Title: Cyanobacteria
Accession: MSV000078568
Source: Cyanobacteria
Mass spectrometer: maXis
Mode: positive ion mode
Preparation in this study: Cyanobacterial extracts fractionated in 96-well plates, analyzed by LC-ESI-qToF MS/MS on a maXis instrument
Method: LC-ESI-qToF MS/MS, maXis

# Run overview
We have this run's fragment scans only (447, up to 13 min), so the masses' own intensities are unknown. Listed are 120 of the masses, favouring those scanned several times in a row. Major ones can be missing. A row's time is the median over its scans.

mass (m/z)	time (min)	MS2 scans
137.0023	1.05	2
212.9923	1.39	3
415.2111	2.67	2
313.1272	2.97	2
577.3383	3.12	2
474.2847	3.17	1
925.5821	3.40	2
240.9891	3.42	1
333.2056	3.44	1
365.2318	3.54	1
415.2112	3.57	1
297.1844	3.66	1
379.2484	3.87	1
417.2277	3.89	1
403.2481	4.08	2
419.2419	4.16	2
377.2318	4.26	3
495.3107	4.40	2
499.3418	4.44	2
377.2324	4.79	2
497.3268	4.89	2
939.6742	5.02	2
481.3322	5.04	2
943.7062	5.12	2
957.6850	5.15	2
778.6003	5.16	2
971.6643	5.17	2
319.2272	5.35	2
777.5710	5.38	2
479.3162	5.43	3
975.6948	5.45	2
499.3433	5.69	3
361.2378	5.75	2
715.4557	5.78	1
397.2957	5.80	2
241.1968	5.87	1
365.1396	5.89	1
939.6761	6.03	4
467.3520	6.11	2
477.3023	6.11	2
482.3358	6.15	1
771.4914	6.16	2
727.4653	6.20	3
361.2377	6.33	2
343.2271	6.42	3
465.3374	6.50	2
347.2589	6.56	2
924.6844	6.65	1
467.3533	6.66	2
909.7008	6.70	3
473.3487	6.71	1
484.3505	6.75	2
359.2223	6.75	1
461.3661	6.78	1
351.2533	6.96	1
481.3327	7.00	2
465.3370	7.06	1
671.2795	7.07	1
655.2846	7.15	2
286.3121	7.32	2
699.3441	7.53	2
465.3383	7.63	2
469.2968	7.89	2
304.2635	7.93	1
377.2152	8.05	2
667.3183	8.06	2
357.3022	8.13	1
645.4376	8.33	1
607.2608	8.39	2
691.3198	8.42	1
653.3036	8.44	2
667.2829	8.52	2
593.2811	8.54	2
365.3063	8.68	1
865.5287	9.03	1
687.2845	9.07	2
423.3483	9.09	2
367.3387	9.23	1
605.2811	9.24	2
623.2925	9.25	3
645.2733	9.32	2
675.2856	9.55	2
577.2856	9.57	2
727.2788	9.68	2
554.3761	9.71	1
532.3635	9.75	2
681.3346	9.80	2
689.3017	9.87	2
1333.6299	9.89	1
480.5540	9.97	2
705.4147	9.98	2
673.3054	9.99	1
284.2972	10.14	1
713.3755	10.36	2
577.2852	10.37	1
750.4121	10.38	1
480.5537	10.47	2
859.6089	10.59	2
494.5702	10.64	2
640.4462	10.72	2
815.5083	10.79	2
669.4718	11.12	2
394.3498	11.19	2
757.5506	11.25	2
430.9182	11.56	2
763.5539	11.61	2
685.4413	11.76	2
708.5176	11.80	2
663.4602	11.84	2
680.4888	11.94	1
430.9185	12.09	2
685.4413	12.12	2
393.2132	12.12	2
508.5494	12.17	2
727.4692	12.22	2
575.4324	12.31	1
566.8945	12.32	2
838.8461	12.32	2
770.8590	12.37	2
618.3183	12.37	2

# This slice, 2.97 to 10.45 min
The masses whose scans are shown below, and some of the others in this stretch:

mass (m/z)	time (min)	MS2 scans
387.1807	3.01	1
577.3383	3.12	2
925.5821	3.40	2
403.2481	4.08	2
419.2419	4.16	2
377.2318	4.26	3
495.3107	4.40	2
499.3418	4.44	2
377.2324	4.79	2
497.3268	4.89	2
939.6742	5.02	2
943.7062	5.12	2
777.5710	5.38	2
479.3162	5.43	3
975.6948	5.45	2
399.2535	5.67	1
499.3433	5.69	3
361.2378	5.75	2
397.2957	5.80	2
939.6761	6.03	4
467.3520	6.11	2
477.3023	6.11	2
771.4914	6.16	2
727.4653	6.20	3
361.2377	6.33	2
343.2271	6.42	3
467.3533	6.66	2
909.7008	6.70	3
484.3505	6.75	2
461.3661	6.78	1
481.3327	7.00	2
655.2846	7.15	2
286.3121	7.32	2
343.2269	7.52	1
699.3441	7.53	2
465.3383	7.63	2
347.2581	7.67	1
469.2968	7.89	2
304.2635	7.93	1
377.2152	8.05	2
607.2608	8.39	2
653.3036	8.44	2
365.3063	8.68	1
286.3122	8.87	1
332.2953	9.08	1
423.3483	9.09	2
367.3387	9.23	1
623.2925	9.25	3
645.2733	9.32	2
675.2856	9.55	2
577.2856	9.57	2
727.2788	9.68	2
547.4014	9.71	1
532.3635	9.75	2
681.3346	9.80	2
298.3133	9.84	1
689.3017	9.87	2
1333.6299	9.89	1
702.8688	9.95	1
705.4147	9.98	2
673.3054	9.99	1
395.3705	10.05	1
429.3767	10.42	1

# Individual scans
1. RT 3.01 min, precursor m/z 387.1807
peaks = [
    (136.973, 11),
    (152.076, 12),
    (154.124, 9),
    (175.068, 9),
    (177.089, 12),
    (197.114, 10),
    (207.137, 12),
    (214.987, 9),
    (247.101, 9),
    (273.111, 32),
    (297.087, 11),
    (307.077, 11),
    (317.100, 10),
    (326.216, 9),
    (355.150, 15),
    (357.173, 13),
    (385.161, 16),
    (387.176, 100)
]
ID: Ion formula probably C20H28NaO6+. This scan alone may not settle the call.

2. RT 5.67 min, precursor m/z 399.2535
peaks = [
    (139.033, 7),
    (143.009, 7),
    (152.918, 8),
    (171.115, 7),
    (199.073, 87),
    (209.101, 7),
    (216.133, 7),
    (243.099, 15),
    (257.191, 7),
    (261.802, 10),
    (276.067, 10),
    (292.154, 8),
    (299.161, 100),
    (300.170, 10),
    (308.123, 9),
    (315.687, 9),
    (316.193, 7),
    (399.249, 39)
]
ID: [M+H]+ of C18H39O7P; a weak lead is Tri(butoxyethyl)phosphate, CCCCOCCOP(=O)(OCCOCCCC)OCCOCCCC or something close to it. Likely class: Organic phosphoric acids and derivatives.
Annotated peaks: 143.009 C2H8O5P+; 171.115 C13H15+; 243.099 C8H20O6P+ (C10H20O lost); 299.161 C12H28O6P+ (C6H12O lost); 399.249 C18H40O7P+ precursor

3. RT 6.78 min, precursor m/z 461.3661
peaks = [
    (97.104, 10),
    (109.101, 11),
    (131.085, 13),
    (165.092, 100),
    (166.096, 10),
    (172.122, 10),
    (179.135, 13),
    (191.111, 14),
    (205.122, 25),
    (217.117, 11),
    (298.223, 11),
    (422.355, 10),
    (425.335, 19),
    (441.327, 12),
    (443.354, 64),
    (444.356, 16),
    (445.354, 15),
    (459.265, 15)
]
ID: Ion formula probably C29H49O4+.
Structure candidates for C29H48O4 [M+H]+, most likely first: 21% 13'-carboxy-alpha-tocopherol, Cc1c(C)c2c(c(C)c1O)CCC(C)(CCCC(C)CCCC(C)CCCC(C)C(=O)O)O2; 79% not listed
Annotated peaks: 109.101 C8H13+; 131.085 C10H11+; 165.092 C10H13O2+; 205.122 C13H17O2+; 443.354 C29H47O3+ (H2O lost)

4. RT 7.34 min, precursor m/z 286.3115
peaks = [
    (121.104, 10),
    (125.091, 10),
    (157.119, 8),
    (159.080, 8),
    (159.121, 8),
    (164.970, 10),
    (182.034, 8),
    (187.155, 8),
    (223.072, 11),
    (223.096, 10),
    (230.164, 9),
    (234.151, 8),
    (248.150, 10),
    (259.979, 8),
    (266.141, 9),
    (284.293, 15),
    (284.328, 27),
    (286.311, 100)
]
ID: Ion formula probably C18H40NO+. This scan alone may not settle the call.

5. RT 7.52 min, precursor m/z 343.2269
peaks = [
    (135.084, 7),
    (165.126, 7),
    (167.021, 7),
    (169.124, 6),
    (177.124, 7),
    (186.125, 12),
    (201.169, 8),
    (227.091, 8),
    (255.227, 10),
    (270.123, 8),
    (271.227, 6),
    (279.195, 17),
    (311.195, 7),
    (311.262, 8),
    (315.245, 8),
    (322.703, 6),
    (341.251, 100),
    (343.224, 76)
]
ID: Ion formula probably C20H32NaO3+. This ion alone may not settle the call.

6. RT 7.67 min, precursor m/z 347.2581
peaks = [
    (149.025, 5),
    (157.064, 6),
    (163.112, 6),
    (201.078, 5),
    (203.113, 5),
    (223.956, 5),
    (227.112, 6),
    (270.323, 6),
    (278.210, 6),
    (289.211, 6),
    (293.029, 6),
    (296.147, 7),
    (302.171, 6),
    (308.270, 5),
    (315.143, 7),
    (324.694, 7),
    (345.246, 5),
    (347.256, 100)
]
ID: Ion formula probably C22H35O3+. This ion alone may not settle the call.

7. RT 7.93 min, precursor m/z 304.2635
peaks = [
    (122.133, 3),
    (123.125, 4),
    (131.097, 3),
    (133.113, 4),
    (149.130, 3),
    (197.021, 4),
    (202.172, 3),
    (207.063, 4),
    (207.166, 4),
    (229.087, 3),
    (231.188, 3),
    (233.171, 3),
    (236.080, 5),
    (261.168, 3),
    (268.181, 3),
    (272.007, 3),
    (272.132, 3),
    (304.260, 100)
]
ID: Ion formula probably C18H35NNaO+. This ion alone may not settle the call.

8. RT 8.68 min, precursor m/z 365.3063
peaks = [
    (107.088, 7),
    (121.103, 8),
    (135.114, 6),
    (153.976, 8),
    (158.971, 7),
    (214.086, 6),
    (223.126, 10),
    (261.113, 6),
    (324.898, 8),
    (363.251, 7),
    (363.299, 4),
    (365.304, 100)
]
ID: Ion formula probably C23H41O3+.

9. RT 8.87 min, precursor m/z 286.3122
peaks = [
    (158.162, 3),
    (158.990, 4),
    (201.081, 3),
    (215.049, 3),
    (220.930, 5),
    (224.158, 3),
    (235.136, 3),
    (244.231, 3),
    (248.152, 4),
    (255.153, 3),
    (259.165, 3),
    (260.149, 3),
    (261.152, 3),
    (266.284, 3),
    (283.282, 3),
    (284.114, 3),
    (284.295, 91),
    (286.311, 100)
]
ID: Ion formula C18H40NO+; adduct and structure open. This scan alone may not settle the call.

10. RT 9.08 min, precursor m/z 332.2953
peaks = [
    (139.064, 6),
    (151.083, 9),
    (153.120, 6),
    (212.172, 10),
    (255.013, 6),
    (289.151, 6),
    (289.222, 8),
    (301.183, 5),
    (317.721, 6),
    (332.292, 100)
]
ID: Ion formula probably C20H39NNaO+. This ion alone may not settle the call.

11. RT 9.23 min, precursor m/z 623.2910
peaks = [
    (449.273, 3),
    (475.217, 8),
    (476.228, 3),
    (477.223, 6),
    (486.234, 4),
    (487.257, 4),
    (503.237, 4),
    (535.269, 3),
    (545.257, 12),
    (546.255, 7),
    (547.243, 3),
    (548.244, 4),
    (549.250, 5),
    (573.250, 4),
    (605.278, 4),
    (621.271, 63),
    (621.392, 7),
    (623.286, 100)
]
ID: Ion formula probably C36H39N4O6+. This scan alone may not settle the call.

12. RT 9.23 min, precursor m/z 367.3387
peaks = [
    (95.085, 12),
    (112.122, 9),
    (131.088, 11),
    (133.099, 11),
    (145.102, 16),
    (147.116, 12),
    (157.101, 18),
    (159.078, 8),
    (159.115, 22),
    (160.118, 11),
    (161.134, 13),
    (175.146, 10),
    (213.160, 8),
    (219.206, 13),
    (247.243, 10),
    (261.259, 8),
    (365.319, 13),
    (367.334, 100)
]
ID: Ion formula probably C27H43+. This scan alone may not settle the call.

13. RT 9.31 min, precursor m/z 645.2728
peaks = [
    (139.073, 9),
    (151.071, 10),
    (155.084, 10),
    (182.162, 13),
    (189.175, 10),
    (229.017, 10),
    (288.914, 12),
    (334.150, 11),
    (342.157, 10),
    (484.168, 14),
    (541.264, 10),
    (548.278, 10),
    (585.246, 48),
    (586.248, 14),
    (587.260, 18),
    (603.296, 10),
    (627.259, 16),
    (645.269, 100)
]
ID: Ion formula probably C36H38N4NaO6+. This ion alone may not settle the call.
Annotated peaks: 151.071 C4H11N2O4+; 182.162 C8H21N3Na+; 229.017 C4H6N4NaO6+; 585.246 C34H34N4NaO4+ (C2H4O2 lost); 627.259 C36H36N4NaO5+ (H2O lost); 645.269 C36H38N4NaO6+ precursor

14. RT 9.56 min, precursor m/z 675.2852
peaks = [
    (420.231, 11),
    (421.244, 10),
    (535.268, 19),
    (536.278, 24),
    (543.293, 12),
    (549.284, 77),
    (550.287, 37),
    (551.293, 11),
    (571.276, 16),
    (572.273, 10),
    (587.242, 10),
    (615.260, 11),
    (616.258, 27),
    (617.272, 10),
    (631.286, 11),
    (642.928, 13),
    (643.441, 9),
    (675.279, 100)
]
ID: Ion formula probably C37H40N4NaO7+. This ion alone may not settle the call.

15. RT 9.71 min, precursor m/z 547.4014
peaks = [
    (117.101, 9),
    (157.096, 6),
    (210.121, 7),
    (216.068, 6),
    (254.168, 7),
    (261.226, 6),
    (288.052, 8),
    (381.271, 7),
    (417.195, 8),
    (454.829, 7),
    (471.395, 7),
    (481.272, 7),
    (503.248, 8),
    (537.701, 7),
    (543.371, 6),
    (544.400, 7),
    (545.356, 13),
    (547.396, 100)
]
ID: Ion formula probably C33H55O6+. This scan alone may not settle the call.

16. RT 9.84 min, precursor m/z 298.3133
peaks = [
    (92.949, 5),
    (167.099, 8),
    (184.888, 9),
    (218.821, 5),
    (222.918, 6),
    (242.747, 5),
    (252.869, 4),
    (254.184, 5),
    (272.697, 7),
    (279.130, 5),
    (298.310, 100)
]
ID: Ion formula probably C19H40NO+. This scan alone may not settle the call.

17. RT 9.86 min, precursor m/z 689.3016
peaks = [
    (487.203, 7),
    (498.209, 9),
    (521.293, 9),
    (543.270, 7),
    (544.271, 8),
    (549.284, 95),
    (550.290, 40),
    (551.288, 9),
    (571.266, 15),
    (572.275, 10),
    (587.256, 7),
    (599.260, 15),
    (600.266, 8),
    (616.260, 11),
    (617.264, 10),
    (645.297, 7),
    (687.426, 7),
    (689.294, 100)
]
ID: Ion formula probably C38H42N4NaO7+. This ion alone may not settle the call.

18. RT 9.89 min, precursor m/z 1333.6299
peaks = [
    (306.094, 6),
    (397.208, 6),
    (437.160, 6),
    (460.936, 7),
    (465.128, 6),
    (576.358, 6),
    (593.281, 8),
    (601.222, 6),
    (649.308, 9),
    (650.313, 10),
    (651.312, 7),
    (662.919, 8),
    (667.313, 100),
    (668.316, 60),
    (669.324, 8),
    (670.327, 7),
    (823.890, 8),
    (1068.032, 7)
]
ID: Ion formula probably C76H85N8O14+. This ion alone may not settle the call. Some main peaks are unassigned, so the spectrum may be mixed.

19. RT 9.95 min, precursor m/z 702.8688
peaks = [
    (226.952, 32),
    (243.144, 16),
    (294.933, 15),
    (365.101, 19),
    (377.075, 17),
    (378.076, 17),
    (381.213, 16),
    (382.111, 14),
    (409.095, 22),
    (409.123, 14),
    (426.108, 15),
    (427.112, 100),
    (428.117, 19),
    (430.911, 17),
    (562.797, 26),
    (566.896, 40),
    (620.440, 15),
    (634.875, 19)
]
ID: Reads as salt cluster ion. This scan alone may not settle the call.

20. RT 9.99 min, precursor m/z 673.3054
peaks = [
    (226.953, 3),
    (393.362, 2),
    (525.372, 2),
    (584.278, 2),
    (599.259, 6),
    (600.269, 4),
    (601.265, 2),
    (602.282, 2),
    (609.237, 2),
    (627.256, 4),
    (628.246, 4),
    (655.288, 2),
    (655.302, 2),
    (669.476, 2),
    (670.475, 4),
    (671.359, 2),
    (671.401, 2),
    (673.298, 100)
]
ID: C38H42N4NaO6+; most likely C38H42N4O6 as [M+Na]+. No structure assigned. This scan alone may not settle the call.
Annotated peaks: 600.269 C37H39NNaO5+ (CH3N3O lost); 602.282 C37H41NNaO5+ (CHN3O lost); 627.256 C36H36N4NaO5+ (C2H6O lost); 628.246 C36H35N3NaO6+ (C2H7N lost); 655.288 C38H40N4NaO5+ (H2O lost); 673.298 C38H42N4NaO6+ precursor

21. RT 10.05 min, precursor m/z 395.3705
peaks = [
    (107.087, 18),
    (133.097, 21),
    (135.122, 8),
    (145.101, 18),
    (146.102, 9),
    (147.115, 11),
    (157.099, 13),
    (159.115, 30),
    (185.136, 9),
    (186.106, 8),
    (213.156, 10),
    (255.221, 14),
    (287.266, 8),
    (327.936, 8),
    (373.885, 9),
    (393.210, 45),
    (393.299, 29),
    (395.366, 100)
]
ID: Ion formula probably C29H47+. This scan alone may not settle the call.

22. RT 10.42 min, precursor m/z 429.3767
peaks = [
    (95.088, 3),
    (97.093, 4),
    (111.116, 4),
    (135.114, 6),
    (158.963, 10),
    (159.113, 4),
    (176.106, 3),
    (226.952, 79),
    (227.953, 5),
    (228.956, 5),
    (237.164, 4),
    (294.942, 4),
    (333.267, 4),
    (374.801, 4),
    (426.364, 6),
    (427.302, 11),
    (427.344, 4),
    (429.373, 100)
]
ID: Ion formula probably C29H49O2+. This scan alone may not settle the call.

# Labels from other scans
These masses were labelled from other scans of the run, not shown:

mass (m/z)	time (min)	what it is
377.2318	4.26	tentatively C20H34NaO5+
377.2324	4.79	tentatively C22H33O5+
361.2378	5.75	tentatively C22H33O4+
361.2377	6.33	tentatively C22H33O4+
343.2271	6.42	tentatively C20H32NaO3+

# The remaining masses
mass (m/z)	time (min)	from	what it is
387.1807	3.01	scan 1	tentatively C20H28NaO6+
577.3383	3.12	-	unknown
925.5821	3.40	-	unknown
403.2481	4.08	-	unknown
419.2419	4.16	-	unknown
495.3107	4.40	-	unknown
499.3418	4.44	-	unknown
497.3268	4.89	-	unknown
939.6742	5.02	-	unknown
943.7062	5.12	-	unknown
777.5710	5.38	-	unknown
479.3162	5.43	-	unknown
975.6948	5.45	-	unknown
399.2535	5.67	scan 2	tentatively Tri(butoxyethyl)phosphate or an isomer, C18H39O7P [M+H]+, usually a lab contaminant
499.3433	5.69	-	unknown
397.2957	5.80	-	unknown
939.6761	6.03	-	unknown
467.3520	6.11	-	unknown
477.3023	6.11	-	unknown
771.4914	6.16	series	likely a PEG-type polymer or detergent, in a series 44.026 Da apart in neutral mass
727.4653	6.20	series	likely a PEG-type polymer or detergent, in a series 44.026 Da apart in neutral mass
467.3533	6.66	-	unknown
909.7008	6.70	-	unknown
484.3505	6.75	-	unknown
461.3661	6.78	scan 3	tentatively C29H49O4+
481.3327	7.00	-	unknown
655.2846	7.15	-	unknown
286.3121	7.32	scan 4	tentatively C18H40NO+
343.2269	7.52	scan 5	tentatively C20H32NaO3+
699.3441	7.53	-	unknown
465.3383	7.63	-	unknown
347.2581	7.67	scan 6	tentatively C22H35O3+
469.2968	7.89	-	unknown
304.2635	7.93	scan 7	tentatively C18H35NNaO+
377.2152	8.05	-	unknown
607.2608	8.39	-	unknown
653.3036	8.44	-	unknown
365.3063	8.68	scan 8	tentatively C23H41O3+
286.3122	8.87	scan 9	probably C18H40NO+
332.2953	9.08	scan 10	tentatively C20H39NNaO+
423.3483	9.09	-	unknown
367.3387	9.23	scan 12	tentatively C27H43+
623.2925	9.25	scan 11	tentatively C36H39N4O6+
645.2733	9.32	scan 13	tentatively C36H38N4NaO6+
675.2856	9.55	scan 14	tentatively C37H40N4NaO7+
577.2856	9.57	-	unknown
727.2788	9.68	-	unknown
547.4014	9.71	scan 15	tentatively C33H55O6+
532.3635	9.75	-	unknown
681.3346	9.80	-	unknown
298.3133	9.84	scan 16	tentatively C19H40NO+
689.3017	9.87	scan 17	tentatively C38H42N4NaO7+
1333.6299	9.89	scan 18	tentatively C76H85N8O14+ (the spectrum may be mixed)
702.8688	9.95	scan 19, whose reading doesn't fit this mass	unknown
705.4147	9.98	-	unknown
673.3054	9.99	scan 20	probably C38H42N4O6 [M+Na]+
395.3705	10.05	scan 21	tentatively C29H47+
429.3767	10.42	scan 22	tentatively C29H49O2+